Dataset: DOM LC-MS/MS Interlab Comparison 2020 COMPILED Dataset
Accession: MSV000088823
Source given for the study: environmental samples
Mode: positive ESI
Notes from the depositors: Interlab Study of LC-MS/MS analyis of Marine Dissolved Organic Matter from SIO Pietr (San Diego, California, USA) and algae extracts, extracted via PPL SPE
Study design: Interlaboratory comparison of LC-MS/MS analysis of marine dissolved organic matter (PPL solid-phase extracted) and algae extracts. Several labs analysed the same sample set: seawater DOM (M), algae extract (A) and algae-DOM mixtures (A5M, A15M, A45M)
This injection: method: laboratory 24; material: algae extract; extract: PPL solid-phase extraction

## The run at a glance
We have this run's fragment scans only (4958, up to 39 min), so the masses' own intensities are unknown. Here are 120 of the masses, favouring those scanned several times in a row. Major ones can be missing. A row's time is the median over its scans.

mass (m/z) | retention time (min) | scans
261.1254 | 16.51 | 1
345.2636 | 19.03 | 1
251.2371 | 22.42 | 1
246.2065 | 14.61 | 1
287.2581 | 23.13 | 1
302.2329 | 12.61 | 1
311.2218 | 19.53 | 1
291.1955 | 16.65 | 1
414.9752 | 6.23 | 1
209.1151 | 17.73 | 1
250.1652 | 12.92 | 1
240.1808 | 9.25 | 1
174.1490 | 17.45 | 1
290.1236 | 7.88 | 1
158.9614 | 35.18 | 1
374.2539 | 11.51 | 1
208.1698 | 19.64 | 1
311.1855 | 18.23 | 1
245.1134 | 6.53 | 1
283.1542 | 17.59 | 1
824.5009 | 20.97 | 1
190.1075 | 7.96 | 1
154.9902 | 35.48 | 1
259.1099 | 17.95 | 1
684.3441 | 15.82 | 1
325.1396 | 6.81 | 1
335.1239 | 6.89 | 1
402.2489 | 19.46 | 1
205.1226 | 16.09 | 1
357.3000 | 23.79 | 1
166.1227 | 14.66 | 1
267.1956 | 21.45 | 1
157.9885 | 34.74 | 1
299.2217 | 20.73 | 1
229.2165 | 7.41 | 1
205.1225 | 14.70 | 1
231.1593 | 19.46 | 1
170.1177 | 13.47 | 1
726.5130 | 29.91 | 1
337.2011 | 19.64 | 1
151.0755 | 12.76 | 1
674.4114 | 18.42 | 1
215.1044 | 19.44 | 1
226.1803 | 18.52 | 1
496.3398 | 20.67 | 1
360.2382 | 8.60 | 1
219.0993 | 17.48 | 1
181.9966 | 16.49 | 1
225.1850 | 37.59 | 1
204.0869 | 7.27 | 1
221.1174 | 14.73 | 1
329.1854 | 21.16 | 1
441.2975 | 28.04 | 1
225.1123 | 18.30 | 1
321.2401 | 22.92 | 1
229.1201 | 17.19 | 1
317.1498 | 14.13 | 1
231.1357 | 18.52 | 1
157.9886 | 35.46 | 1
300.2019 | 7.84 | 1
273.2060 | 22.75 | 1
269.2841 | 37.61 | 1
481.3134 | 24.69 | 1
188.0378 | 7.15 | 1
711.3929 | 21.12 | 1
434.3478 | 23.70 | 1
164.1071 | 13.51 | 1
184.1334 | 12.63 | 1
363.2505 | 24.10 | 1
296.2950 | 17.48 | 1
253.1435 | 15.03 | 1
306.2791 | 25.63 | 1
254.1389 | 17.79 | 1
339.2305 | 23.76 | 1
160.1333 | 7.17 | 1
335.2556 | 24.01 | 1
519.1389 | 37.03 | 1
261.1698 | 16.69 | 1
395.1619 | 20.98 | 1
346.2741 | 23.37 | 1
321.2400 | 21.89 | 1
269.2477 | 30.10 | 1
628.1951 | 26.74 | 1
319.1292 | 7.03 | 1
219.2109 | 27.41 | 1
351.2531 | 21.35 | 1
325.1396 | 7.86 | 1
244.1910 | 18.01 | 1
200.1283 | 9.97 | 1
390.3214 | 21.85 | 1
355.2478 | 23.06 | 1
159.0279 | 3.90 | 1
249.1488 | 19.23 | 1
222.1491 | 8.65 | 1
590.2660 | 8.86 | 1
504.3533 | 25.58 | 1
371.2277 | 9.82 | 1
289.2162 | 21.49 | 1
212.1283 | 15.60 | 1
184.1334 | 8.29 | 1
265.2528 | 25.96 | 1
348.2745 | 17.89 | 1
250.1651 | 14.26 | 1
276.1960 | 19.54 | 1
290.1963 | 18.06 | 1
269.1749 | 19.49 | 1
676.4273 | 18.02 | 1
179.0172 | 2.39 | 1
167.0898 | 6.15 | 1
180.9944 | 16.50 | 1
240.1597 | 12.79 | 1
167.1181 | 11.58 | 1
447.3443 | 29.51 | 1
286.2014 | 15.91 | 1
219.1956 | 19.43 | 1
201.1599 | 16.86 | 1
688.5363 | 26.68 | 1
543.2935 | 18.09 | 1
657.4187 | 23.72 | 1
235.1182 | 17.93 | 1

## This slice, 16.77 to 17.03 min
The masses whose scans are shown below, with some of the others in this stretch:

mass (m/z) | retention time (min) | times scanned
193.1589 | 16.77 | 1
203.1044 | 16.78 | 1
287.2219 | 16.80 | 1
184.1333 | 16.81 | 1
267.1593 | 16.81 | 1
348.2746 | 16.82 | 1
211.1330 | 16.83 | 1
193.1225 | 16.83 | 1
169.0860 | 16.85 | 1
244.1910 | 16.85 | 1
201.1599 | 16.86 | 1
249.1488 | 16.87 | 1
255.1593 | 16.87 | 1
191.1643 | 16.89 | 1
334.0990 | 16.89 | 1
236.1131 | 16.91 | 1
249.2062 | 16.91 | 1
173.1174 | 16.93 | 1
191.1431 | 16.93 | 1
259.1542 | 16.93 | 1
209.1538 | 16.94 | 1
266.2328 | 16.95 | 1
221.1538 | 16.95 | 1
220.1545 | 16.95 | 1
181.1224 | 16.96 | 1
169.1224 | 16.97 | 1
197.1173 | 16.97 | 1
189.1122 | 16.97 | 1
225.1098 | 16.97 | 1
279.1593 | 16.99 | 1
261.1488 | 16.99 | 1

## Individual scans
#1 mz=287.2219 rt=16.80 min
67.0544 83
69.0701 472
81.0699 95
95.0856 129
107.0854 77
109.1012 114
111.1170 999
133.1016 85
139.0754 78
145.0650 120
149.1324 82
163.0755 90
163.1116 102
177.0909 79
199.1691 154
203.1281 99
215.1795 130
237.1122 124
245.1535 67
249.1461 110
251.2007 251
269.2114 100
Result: Likely formula C16H30O4 ([M+H]+, ion C16H31O4+).
Peak assignments:
m/z 269.2114 C16H29O3+ (loss of H2O)
m/z 251.2007 C16H27O2+ (loss of 2 H2O)
m/z 215.1795 C16H23+
m/z 203.1281 C10H19O4+ (loss of C6H12)
m/z 199.1691 C12H23O2+ (loss of C4H8O2)
m/z 149.1324 C11H17+
m/z 139.0754 C8H11O2+
m/z 133.1016 C10H13+
m/z 111.1170 C8H15+
m/z 109.1012 C8H13+
m/z 107.0854 C8H11+
m/z 95.0856 C7H11+
m/z 81.0699 C6H9+
m/z 69.0701 C5H9+
m/z 67.0544 C5H7+
Candidates for C16H30O4 [M+H]+, with the chance of each:
2,2,4-Trimethyl-1,3-pentadienol diisobutyrate, CC(C)C(=O)OCC(C)(C)C(OC(=O)C(C)C)C(C)C, p=27%
not listed, p=73%

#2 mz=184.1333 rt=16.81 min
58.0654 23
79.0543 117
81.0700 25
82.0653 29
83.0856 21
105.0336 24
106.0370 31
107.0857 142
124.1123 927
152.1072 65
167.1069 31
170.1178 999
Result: The ion is C10H18NO2+.
Peak assignments:
m/z 170.1178 C9H16NO2+ (loss of CH2)
m/z 152.1072 C9H14NO+ (loss of CH4O)
m/z 124.1123 C8H14N+ (loss of C2H4O2)
m/z 107.0857 C8H11+ (loss of C2H7NO2)
m/z 79.0543 C6H7+

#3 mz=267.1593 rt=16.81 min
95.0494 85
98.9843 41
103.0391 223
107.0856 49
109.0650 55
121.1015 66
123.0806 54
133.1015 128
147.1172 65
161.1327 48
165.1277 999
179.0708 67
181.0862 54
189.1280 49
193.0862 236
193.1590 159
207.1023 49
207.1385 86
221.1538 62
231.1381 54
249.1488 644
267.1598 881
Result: The ion is C15H23O4+.
Peak assignments:
m/z 267.1598 C15H23O4+ (precursor)
m/z 249.1488 C15H21O3+ (loss of H2O)
m/z 231.1381 C15H19O2+ (loss of 2 H2O)
m/z 221.1538 C14H21O2+ (loss of CH2O2)
m/z 207.1385 C13H19O2+ (loss of C2H4O2)
m/z 207.1023 C12H15O3+ (loss of C3H8O)
m/z 193.1590 C13H21O+ (loss of C2H2O3)
m/z 193.0862 C11H13O3+ (loss of C4H10O)
m/z 189.1280 C13H17O+ (loss of C2H6O3)
m/z 181.0862 C10H13O3+ (loss of C5H10O)
m/z 179.0708 C10H11O3+ (loss of C5H12O)
m/z 165.1277 C11H17O+
m/z 161.1327 C12H17+
m/z 147.1172 C11H15+
m/z 133.1015 C10H13+
m/z 123.0806 C8H11O+
m/z 109.0650 C7H9O+
m/z 107.0856 C8H11+
m/z 103.0391 C4H7O3+
m/z 95.0494 C6H7O+

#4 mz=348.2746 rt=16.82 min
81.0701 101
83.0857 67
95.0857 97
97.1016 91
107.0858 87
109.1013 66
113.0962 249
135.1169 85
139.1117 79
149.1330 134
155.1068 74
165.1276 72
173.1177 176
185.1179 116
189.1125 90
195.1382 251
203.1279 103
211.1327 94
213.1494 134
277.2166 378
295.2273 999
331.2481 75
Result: A weak lead: FA 18:1;O3, C18H34O5, [M+NH4]+.
Peak assignments:
m/z 331.2481 C18H35O5+ (loss of NH3)
m/z 295.2273 C18H31O3+ (loss of 2 H2O + NH3)
m/z 277.2166 C18H29O2+
m/z 203.1279 C10H19O4+
m/z 189.1125 C9H17O4+
m/z 185.1179 C10H17O3+
m/z 173.1177 C9H17O3+
m/z 165.1276 C11H17O+
m/z 155.1068 C9H15O2+
m/z 149.1330 C11H17+
m/z 139.1117 C9H15O+
m/z 135.1169 C10H15+
m/z 113.0962 C7H13O+
m/z 109.1013 C8H13+
m/z 107.0858 C8H11+
m/z 97.1016 C7H13+
m/z 95.0857 C7H11+
m/z 83.0857 C6H11+
m/z 81.0701 C6H9+

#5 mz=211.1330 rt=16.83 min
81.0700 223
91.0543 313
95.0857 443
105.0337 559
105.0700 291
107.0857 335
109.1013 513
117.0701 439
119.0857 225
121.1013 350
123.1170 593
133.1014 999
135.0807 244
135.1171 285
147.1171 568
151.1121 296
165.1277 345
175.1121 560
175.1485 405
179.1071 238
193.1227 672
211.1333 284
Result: Likely formula C12H18O3 ([M+H]+, ion C12H19O3+).
Peak assignments:
m/z 211.1333 C12H19O3+ (precursor)
m/z 193.1227 C12H17O2+ (loss of H2O)
m/z 179.1071 C11H15O2+ (loss of CH4O)
m/z 175.1121 C12H15O+ (loss of 2 H2O)
m/z 165.1277 C11H17O+ (loss of CH2O2)
m/z 151.1121 C10H15O+ (loss of C2H4O2)
m/z 147.1171 C11H15+ (loss of CH2O2 + H2O)
m/z 135.1171 C10H15+ (loss of C2H4O3)
m/z 135.0807 C9H11O+ (loss of C3H8O2)
m/z 133.1014 C10H13+ (loss of C2H6O3)
m/z 123.1170 C9H15+ (loss of C3H4O3)
m/z 119.0857 C9H11+ (loss of C3H8O3)
m/z 117.0701 C9H9+
m/z 109.1013 C8H13+
m/z 107.0857 C8H11+
m/z 105.0700 C8H9+
m/z 105.0337 C7H5O+
m/z 95.0857 C7H11+
m/z 91.0543 C7H7+
m/z 81.0700 C6H9+
Candidates for C12H18O3 [M+H]+, with the chance of each:
Jasmonic acid, CCC=CCC1C(=O)CCC1CC(=O)O, p=16%
CC1(C)C2CC3CC(=O)OCC3(O)CC21, p=6%
not listed, p=78%

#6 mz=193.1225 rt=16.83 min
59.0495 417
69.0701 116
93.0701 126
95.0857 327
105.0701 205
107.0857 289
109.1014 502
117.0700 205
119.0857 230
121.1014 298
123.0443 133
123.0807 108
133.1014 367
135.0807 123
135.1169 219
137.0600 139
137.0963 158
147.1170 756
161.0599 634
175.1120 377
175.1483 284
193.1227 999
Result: The ion is C12H17O2+.
Peak assignments:
m/z 193.1227 C12H17O2+ (precursor)
m/z 175.1120 C12H15O+ (loss of H2O)
m/z 147.1170 C11H15+ (loss of CH2O2)
m/z 137.0963 C9H13O+ (loss of C3H4O)
m/z 137.0600 C8H9O2+ (loss of C4H8)
m/z 135.1169 C10H15+ (loss of C2H2O2)
m/z 135.0807 C9H11O+ (loss of C3H6O)
m/z 133.1014 C10H13+ (loss of C2H4O2)
m/z 123.0807 C8H11O+ (loss of C4H6O)
m/z 123.0443 C7H7O2+ (loss of C5H10)
m/z 119.0857 C9H11+ (loss of C3H6O2)
m/z 117.0700 C9H9+ (loss of C3H8O2)
m/z 109.1014 C8H13+ (loss of C4H4O2)
m/z 107.0857 C8H11+ (loss of C4H6O2)
m/z 105.0701 C8H9+ (loss of C4H8O2)
m/z 95.0857 C7H11+ (loss of C5H6O2)
m/z 93.0701 C7H9+
m/z 69.0701 C5H9+
m/z 59.0495 C3H7O+

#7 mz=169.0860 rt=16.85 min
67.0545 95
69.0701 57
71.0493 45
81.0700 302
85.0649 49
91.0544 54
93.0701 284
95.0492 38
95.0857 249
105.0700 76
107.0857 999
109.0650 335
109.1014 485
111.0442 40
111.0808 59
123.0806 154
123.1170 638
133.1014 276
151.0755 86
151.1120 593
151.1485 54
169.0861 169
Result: Likely formula C9H12O3 ([M+H]+, ion C9H13O3+).
Peak assignments:
m/z 169.0861 C9H13O3+ (precursor)
m/z 151.0755 C9H11O2+ (loss of H2O)
m/z 123.0806 C8H11O+ (loss of CH2O2)
m/z 111.0808 C7H11O+ (loss of C2H2O2)
m/z 111.0442 C6H7O2+ (loss of C3H6O)
m/z 109.0650 C7H9O+ (loss of C2H4O2)
m/z 107.0857 C8H11+ (loss of CH2O3)
m/z 105.0700 C8H9+ (loss of CH2O2 + H2O)
m/z 95.0857 C7H11+ (loss of C2H2O3)
m/z 93.0701 C7H9+ (loss of C2H4O3)
m/z 91.0544 C7H7+ (loss of C2H6O3)
m/z 85.0649 C5H9O+ (loss of C4H4O2)
m/z 81.0700 C6H9+ (loss of C3H4O3)
m/z 71.0493 C4H7O+ (loss of C5H6O2)
m/z 69.0701 C5H9+
m/z 67.0545 C5H7+

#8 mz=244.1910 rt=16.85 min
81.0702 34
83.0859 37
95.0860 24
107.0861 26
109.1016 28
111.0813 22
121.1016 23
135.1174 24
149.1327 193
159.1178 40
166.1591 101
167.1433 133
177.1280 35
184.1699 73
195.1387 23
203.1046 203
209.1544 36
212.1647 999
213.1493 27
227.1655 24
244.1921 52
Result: Likely formula C13H25NO3 ([M+H]+, ion C13H26NO3+).
Peak assignments:
m/z 244.1921 C13H26NO3+ (precursor)
m/z 212.1647 C12H22NO2+ (loss of CH4O)
m/z 184.1699 C11H22NO+ (loss of C2H4O2)
m/z 167.1433 C11H19O+ (loss of C2H7NO2)
m/z 166.1591 C11H20N+ (loss of C2H6O3)
m/z 159.1178 C12H15+
m/z 149.1327 C11H17+

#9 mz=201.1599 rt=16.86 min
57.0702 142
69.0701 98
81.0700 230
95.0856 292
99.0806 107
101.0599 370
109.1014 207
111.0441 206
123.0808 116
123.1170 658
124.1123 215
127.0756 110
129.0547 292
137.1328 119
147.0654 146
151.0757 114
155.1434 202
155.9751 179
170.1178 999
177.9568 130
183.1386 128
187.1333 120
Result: Likely formula C10H20N2O2 ([M+H]+, ion C10H21N2O2+).
Peak assignments:
m/z 170.1178 C9H16NO2+ (loss of CH5N)
m/z 127.0756 C7H11O2+ (loss of C3H10N2)
m/z 124.1123 C8H14N+ (loss of C2H7NO2)
m/z 123.1170 C9H15+ (loss of CH6N2O2)
m/z 123.0808 C8H11O+
m/z 109.1014 C8H13+ (loss of C2H8N2O2)
m/z 101.0599 C5H9O2+
m/z 99.0806 C6H11O+
m/z 95.0856 C7H11+
m/z 81.0700 C6H9+
m/z 69.0701 C5H9+
m/z 57.0702 C4H9+

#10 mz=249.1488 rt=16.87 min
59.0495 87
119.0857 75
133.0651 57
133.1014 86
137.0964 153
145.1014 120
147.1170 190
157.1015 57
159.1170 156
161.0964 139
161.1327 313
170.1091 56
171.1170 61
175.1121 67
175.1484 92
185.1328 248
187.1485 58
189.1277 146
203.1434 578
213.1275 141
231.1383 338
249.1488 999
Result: The ion is C15H21O3+.
Peak assignments:
m/z 249.1488 C15H21O3+ (precursor)
m/z 231.1383 C15H19O2+ (loss of H2O)
m/z 213.1275 C15H17O+ (loss of 2 H2O)
m/z 203.1434 C14H19O+ (loss of CH2O2)
m/z 189.1277 C13H17O+ (loss of C2H4O2)
m/z 187.1485 C14H19+ (loss of CH2O3)
m/z 185.1328 C14H17+ (loss of CH2O2 + H2O)
m/z 175.1484 C13H19+ (loss of C2H2O3)
m/z 175.1121 C12H15O+ (loss of C3H6O2)
m/z 171.1170 C13H15+ (loss of C2H6O3)
m/z 161.1327 C12H17+ (loss of C3H4O3)
m/z 161.0964 C11H13O+ (loss of C4H8O2)
m/z 159.1170 C12H15+ (loss of C3H6O3)
m/z 157.1015 C12H13+ (loss of C3H8O3)
m/z 147.1170 C11H15+
m/z 145.1014 C11H13+
m/z 137.0964 C9H13O+
m/z 133.1014 C10H13+
m/z 133.0651 C9H9O+
m/z 119.0857 C9H11+
m/z 59.0495 C3H7O+

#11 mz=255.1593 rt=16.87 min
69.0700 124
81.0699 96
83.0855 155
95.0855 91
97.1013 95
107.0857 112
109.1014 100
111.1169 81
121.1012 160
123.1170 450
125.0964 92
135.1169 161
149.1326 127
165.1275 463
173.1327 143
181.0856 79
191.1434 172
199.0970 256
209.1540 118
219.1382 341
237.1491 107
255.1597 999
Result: Likely formula C14H22O4 ([M+H]+, ion C14H23O4+).
Peak assignments:
m/z 255.1597 C14H23O4+ (precursor)
m/z 237.1491 C14H21O3+ (loss of H2O)
m/z 219.1382 C14H19O2+ (loss of 2 H2O)
m/z 209.1540 C13H21O2+ (loss of CH2O2)
m/z 199.0970 C10H15O4+ (loss of C4H8)
m/z 191.1434 C13H19O+ (loss of CH2O2 + H2O)
m/z 181.0856 C10H13O3+ (loss of C4H10O)
m/z 173.1327 C13H17+
m/z 165.1275 C11H17O+ (loss of C3H6O3)
m/z 149.1326 C11H17+
m/z 135.1169 C10H15+
m/z 125.0964 C8H13O+
m/z 123.1170 C9H15+
m/z 111.1169 C8H15+
m/z 109.1014 C8H13+
m/z 107.0857 C8H11+
m/z 97.1013 C7H13+
m/z 95.0855 C7H11+
m/z 83.0855 C6H11+
m/z 81.0699 C6H9+
m/z 69.0700 C5H9+

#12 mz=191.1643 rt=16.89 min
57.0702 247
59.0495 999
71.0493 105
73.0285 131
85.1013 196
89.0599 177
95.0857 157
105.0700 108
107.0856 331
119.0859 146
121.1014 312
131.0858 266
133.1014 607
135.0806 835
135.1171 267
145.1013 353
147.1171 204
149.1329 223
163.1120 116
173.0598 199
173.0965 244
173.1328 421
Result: Likely formula C10H22O3 ([M+H]+, ion C10H23O3+).

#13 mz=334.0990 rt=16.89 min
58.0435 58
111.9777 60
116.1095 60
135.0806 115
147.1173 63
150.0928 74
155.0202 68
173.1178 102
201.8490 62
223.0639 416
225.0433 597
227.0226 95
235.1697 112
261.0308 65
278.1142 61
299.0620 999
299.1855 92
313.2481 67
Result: Likely siloxane background ion.

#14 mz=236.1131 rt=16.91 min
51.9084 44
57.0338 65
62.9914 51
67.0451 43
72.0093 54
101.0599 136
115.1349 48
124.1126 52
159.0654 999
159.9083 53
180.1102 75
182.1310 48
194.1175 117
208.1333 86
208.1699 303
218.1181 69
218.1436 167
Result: Ion formula probably C9H18NO6+.
Peak assignments:
m/z 159.0654 C7H11O4+ (loss of C2H7NO2)
m/z 101.0599 C5H9O2+
m/z 57.0338 C3H5O+
Candidates for C9H14O6 [M+NH4]+, with the chance of each:
triacetin, CC(=O)OCC(COC(C)=O)OC(C)=O, p=43%
not listed, p=57%

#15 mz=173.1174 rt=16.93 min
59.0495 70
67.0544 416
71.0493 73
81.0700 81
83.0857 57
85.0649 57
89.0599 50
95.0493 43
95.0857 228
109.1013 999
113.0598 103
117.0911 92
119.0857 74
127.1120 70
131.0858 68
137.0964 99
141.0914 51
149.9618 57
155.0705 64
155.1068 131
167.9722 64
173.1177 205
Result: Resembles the [M+H]+ spectrum of FA 9:2 (m/z 155.1067); the precursor differs by +H2O. 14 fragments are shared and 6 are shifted. That gives C9H17O3+. Most simply water added: a hydrated form, or a less dehydrated ion of the same compound, position undetermined. The scaffold is a hypothesis.
Peak assignments:
m/z 173.1177 C9H17O3+ (precursor)
m/z 155.1068 C9H15O2+ (loss of H2O)
m/z 137.0964 C9H13O+ (loss of 2 H2O)
m/z 127.1120 C8H15O+ (loss of CH2O2)
m/z 119.0857 C9H11+ (loss of 3 H2O)
m/z 117.0911 C6H13O2+ (loss of C3H4O)
m/z 113.0598 C6H9O2+ (loss of C3H8O)
m/z 109.1013 C8H13+ (loss of CH2O2 + H2O)
m/z 95.0857 C7H11+ (loss of C2H6O3)
m/z 95.0493 C6H7O+
m/z 89.0599 C4H9O2+ (loss of C5H8O)
m/z 85.0649 C5H9O+ (loss of C4H8O2)
m/z 83.0857 C6H11+ (loss of C3H6O3)
m/z 81.0700 C6H9+ (loss of C3H8O3)
m/z 71.0493 C4H7O+
m/z 67.0544 C5H7+
m/z 59.0495 C3H7O+

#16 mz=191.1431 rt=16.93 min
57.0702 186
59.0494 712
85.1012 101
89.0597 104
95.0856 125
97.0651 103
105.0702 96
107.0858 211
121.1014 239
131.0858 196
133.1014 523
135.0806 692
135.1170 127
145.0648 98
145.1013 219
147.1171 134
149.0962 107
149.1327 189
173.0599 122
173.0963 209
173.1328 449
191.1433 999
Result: The ion is C13H19O+.
Peak assignments:
m/z 191.1433 C13H19O+ (precursor)
m/z 173.1328 C13H17+ (loss of H2O)
m/z 149.1327 C11H17+ (loss of C2H2O)
m/z 149.0962 C10H13O+ (loss of C3H6)
m/z 147.1171 C11H15+ (loss of C2H4O)
m/z 145.1013 C11H13+ (loss of C2H6O)
m/z 135.1170 C10H15+ (loss of C3H4O)
m/z 135.0806 C9H11O+ (loss of C4H8)
m/z 133.1014 C10H13+ (loss of C3H6O)
m/z 131.0858 C10H11+ (loss of C3H8O)
m/z 107.0858 C8H11+ (loss of C5H8O)
m/z 105.0702 C8H9+ (loss of C5H10O)
m/z 97.0651 C6H9O+ (loss of C7H10)
m/z 95.0856 C7H11+ (loss of C6H8O)
m/z 85.1012 C6H13+
m/z 59.0494 C3H7O+
m/z 57.0702 C4H9+

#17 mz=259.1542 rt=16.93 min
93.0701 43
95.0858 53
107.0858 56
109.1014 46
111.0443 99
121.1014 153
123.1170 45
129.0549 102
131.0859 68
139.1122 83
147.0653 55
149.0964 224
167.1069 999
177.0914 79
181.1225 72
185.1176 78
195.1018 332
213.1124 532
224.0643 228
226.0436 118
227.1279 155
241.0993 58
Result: Likely formula C13H22O5 ([M+H]+, ion C13H23O5+).
Peak assignments:
m/z 227.1279 C12H19O4+ (loss of CH4O)
m/z 213.1124 C11H17O4+ (loss of C2H6O)
m/z 195.1018 C11H15O3+
m/z 185.1176 C10H17O3+ (loss of C3H6O2)
m/z 181.1225 C11H17O2+ (loss of C2H6O3)
m/z 177.0914 C11H13O2+
m/z 167.1069 C10H15O2+ (loss of C3H8O3)
m/z 149.0964 C10H13O+
m/z 147.0653 C6H11O4+
m/z 139.1122 C9H15O+
m/z 131.0859 C10H11+
m/z 129.0549 C6H9O3+
m/z 123.1170 C9H15+
m/z 111.0443 C6H7O2+
m/z 109.1014 C8H13+
m/z 107.0858 C8H11+
m/z 95.0858 C7H11+
m/z 93.0701 C7H9+
Candidates for C13H22O5 [M+H]+, with the chance of each:
dimethyl 4-oxoundecanedioate, COC(=O)CCCCCCC(=O)CCC(=O)OC, p=14%
not listed, p=86%

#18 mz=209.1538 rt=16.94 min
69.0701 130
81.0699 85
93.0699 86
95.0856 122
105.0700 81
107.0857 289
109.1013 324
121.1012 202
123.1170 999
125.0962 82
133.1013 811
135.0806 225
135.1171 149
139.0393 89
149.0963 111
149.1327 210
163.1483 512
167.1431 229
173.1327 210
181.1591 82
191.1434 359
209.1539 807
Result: The ion is C13H21O2+.
Peak assignments:
m/z 209.1539 C13H21O2+ (precursor)
m/z 191.1434 C13H19O+ (loss of H2O)
m/z 181.1591 C12H21O+ (loss of CO)
m/z 173.1327 C13H17+ (loss of 2 H2O)
m/z 167.1431 C11H19O+ (loss of C2H2O)
m/z 163.1483 C12H19+ (loss of CH2O2)
m/z 149.1327 C11H17+ (loss of C2H4O2)
m/z 149.0963 C10H13O+ (loss of C3H8O)
m/z 135.1171 C10H15+ (loss of C3H6O2)
m/z 135.0806 C9H11O+ (loss of C4H10O)
m/z 133.1013 C10H13+ (loss of C3H8O2)
m/z 125.0962 C8H13O+ (loss of C5H8O)
m/z 123.1170 C9H15+ (loss of C4H6O2)
m/z 109.1013 C8H13+
m/z 107.0857 C8H11+
m/z 105.0700 C8H9+
m/z 95.0856 C7H11+
m/z 93.0699 C7H9+
m/z 81.0699 C6H9+
m/z 69.0701 C5H9+

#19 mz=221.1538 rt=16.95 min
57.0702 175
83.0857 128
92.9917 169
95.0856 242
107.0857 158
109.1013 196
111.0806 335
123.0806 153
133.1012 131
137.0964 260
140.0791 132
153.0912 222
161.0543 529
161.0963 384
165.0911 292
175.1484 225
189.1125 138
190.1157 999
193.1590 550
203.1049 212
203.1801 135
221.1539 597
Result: Likely formula C14H20O2 ([M+H]+, ion C14H21O2+). This scan alone may not settle the call.
Peak assignments:
m/z 221.1539 C14H21O2+ (precursor)
m/z 193.1590 C13H21O+ (loss of CO)
m/z 175.1484 C13H19+ (loss of CH2O2)
m/z 165.0911 C10H13O2+ (loss of C4H8)
m/z 161.0963 C11H13O+ (loss of C3H8O)
m/z 153.0912 C9H13O2+ (loss of C5H8)
m/z 137.0964 C9H13O+ (loss of C5H8O)
m/z 133.1012 C10H13+ (loss of C4H8O2)
m/z 123.0806 C8H11O+ (loss of C6H10O)
m/z 111.0806 C7H11O+
m/z 109.1013 C8H13+
m/z 107.0857 C8H11+
m/z 95.0856 C7H11+
m/z 83.0857 C6H11+
m/z 57.0702 C4H9+
Candidates for C14H20O2 [M+H]+, with the chance of each:
2,6-Di-tert-butyl-1,4-benzoquinone, CC(C)(C)C1=CC(=O)C=C(C(C)(C)C)C1=O, p=26%
3,5-Di-tert-butyl-o-benzoquinone, CC(C)(C)C1=CC(=O)C(=O)C(C(C)(C)C)=C1, p=6%
CC(C)(C)C1=CC(=O)C(C(C)(C)C)=CC1=O, p=5%
not listed, p=63%

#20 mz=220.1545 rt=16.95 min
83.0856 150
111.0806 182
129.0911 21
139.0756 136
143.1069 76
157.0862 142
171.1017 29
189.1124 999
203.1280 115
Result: Likely formula C10H18O4 ([M+NH4]+, ion C10H22NO4+).
Peak assignments:
m/z 203.1280 C10H19O4+ (loss of NH3)
m/z 189.1124 C9H17O4+ (loss of CH5N)
m/z 157.0862 C8H13O3+
m/z 143.1069 C8H15O2+ (loss of C2H7NO2)
m/z 139.0756 C8H11O2+
m/z 111.0806 C7H11O+
m/z 83.0856 C6H11+
Candidates for C10H18O4 [M+NH4]+, with the chance of each:
Dimethyl suberate, COC(=O)CCCCCCC(=O)OC, p=43%
COC(=O)CCCCCCCC(=O)O, p=4%
Sebacic acid, O=C(O)CCCCCCCCC(=O)O, p=3%
not listed, p=50%

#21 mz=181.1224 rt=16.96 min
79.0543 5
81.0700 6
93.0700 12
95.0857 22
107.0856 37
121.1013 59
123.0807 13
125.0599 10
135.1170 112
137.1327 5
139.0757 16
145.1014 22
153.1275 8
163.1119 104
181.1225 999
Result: Dihydroactinidiolide, C11H16O2, [M+H]+, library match (level 2). SMILES CC1(C)CCCC2(C)OC(=O)C=C12.
Peak assignments:
m/z 181.1225 C11H17O2+ (precursor)
m/z 163.1119 C11H15O+ (loss of H2O)
m/z 153.1275 C10H17O+ (loss of CO)
m/z 145.1014 C11H13+ (loss of 2 H2O)
m/z 139.0757 C8H11O2+ (loss of C3H6)
m/z 137.1327 C10H17+ (loss of CO2)
m/z 135.1170 C10H15+ (loss of CH2O2)
m/z 125.0599 C7H9O2+ (loss of C4H8)
m/z 123.0807 C8H11O+ (loss of C3H6O)
m/z 107.0856 C8H11+ (loss of C3H6O2)
m/z 95.0857 C7H11+ (loss of C4H6O2)
m/z 93.0700 C7H9+ (loss of C4H8O2)
m/z 81.0700 C6H9+

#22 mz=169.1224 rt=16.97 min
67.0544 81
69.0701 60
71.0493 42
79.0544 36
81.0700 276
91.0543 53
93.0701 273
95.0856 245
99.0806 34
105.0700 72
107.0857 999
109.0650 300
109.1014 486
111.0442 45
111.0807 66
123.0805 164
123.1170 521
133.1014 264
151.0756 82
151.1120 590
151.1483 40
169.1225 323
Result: The ion is C10H17O2+.
Peak assignments:
m/z 169.1225 C10H17O2+ (precursor)
m/z 151.1120 C10H15O+ (loss of H2O)
m/z 133.1014 C10H13+ (loss of 2 H2O)
m/z 123.1170 C9H15+ (loss of CH2O2)
m/z 123.0805 C8H11O+ (loss of C2H6O)
m/z 111.0807 C7H11O+ (loss of C3H6O)
m/z 111.0442 C6H7O2+ (loss of C4H10)
m/z 109.1014 C8H13+ (loss of C2H4O2)
m/z 109.0650 C7H9O+ (loss of C3H8O)
m/z 107.0857 C8H11+ (loss of C2H6O2)
m/z 105.0700 C8H9+
m/z 95.0856 C7H11+ (loss of C3H6O2)
m/z 93.0701 C7H9+ (loss of C3H8O2)
m/z 91.0543 C7H7+
m/z 81.0700 C6H9+ (loss of C4H8O2)
m/z 71.0493 C4H7O+ (loss of C6H10O)
m/z 69.0701 C5H9+
m/z 67.0544 C5H7+

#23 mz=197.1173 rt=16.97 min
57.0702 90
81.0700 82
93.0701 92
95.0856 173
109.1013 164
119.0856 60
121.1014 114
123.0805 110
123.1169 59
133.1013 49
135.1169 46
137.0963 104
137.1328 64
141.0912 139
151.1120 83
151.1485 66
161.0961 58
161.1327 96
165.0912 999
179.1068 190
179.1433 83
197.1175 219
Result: The ion is C11H17O3+.
Peak assignments:
m/z 197.1175 C11H17O3+ (precursor)
m/z 179.1068 C11H15O2+ (loss of H2O)
m/z 165.0912 C10H13O2+ (loss of CH4O)
m/z 161.0961 C11H13O+ (loss of 2 H2O)
m/z 151.1120 C10H15O+ (loss of CH2O2)
m/z 141.0912 C8H13O2+ (loss of C3H4O)
m/z 137.0963 C9H13O+ (loss of C2H4O2)
m/z 135.1169 C10H15+ (loss of CH2O3)
m/z 133.1013 C10H13+ (loss of CH2O2 + H2O)
m/z 123.1169 C9H15+ (loss of C2H2O3)
m/z 123.0805 C8H11O+ (loss of C3H6O2)
m/z 119.0856 C9H11+ (loss of C2H6O3)
m/z 109.1013 C8H13+ (loss of C3H4O3)
m/z 95.0856 C7H11+
m/z 93.0701 C7H9+
m/z 81.0700 C6H9+
m/z 57.0702 C4H9+

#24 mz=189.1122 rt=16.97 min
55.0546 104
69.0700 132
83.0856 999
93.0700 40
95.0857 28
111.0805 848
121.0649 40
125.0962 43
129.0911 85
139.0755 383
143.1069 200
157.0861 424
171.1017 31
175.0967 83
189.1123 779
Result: The ion is C9H17O4+. May be an in-source fragment.
Peak assignments:
m/z 189.1123 C9H17O4+ (precursor)
m/z 175.0967 C8H15O4+ (loss of CH2)
m/z 157.0861 C8H13O3+ (loss of CH4O)
m/z 143.1069 C8H15O2+ (loss of CH2O2)
m/z 139.0755 C8H11O2+
m/z 129.0911 C7H13O2+ (loss of C2H4O2)
m/z 125.0962 C8H13O+ (loss of CH2O2 + H2O)
m/z 111.0805 C7H11O+ (loss of C2H6O3)
m/z 83.0856 C6H11+
m/z 69.0700 C5H9+
m/z 55.0546 C4H7+

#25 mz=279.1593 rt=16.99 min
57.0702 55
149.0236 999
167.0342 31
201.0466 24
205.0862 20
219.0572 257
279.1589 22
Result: Likely formula C16H22O4 ([M+H]+, ion C16H23O4+).
Peak assignments:
m/z 279.1589 C16H23O4+ (precursor)
m/z 149.0236 C8H5O3+
m/z 57.0702 C4H9+

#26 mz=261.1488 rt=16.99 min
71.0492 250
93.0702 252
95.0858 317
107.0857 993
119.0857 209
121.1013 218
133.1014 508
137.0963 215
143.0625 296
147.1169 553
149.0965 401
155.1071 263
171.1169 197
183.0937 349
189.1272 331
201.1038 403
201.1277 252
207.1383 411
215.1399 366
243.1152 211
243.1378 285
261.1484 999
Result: The ion is C16H21O3+.
Peak assignments:
m/z 261.1484 C16H21O3+ (precursor)
m/z 243.1378 C16H19O2+ (loss of H2O)
m/z 207.1383 C13H19O2+ (loss of C3H2O)
m/z 201.1277 C14H17O+ (loss of C2H4O2)
m/z 189.1272 C13H17O+ (loss of C3H4O2)
m/z 171.1169 C13H15+ (loss of C3H6O3)
m/z 155.1071 C9H15O2+
m/z 149.0965 C10H13O+
m/z 147.1169 C11H15+
m/z 137.0963 C9H13O+
m/z 133.1014 C10H13+
m/z 119.0857 C9H11+
m/z 107.0857 C8H11+
m/z 95.0858 C7H11+
m/z 93.0702 C7H9+
m/z 71.0492 C4H7O+

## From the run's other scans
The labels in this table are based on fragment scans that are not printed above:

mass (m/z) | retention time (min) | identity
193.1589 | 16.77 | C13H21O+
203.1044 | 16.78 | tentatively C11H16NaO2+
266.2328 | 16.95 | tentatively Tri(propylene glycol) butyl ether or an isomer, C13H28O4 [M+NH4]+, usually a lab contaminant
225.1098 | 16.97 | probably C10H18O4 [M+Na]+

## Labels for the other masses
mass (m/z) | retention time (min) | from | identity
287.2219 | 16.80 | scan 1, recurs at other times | probably C16H30O4 [M+H]+ (perhaps background, or a peak's tail)
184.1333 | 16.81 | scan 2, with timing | probably [M+H-NH3]+ of the molecule that gives 201.1599 (C10H20N2O2)
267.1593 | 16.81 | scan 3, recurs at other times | C15H23O4+ (perhaps background, or a peak's tail)
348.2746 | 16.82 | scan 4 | tentatively FA 18:1;O3, C18H34O5 [M+NH4]+
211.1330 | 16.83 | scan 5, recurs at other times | probably C12H18O3 [M+H]+ (perhaps background, or a peak's tail)
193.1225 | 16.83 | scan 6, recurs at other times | C12H17O2+ (perhaps background, or a peak's tail)
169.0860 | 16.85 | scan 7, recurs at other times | probably C9H12O3 [M+H]+ (perhaps background, or a peak's tail)
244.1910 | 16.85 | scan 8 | probably C13H25NO3 [M+H]+
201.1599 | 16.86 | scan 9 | probably C10H20N2O2 [M+H]+
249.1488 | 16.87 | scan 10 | C15H21O3+
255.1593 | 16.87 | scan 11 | probably C14H22O4 [M+H]+
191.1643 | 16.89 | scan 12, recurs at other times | probably C10H22O3 [M+H]+ (perhaps background, or a peak's tail)
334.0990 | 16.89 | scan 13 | probably a siloxane background ion
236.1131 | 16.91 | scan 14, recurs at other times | tentatively C9H18NO6+ (perhaps background, or a peak's tail)
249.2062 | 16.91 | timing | probably [M+H]+ of the molecule that gives 266.2328 (tentatively Tri(propylene glycol) butyl ether or an isomer), usually a lab contaminant
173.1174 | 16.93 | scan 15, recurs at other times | C9H17O3+ (perhaps background, or a peak's tail)
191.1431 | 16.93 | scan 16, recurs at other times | C13H19O+ (perhaps background, or a peak's tail)
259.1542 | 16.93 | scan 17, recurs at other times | probably C13H22O5 [M+H]+ (perhaps background, or a peak's tail)
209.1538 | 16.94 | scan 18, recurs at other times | C13H21O2+ (perhaps background, or a peak's tail)
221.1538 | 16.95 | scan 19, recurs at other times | probably C14H20O2 [M+H]+ (perhaps background, or a peak's tail)
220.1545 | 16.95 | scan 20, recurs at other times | probably C10H18O4 [M+NH4]+ (perhaps background, or a peak's tail)
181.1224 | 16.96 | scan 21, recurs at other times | putatively Dihydroactinidiolide, C11H16O2 [M+H]+ (perhaps background, or a peak's tail)
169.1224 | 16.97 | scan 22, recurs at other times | C10H17O2+ (perhaps background, or a peak's tail)
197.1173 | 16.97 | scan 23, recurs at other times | C11H17O3+ (perhaps background, or a peak's tail)
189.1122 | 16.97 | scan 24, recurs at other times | C9H17O4+ (perhaps background, or a peak's tail)
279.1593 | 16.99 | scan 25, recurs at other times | probably C16H22O4 [M+H]+ (perhaps background, or a peak's tail)
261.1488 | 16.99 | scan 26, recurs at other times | C16H21O3+ (perhaps background, or a peak's tail)

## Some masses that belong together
- At 16.86 min, 2 masses probably come from one molecule, C10H20N2O2: 201.1599 [M+H]+ and 184.1333 [M+H-NH3]+.
- At 16.95 min, 2 masses probably come from one molecule, tentatively Tri(propylene glycol) butyl ether or an isomer (C13H28O4), usually a lab contaminant: 266.2328 [M+NH4]+ and 249.2062 [M+H]+.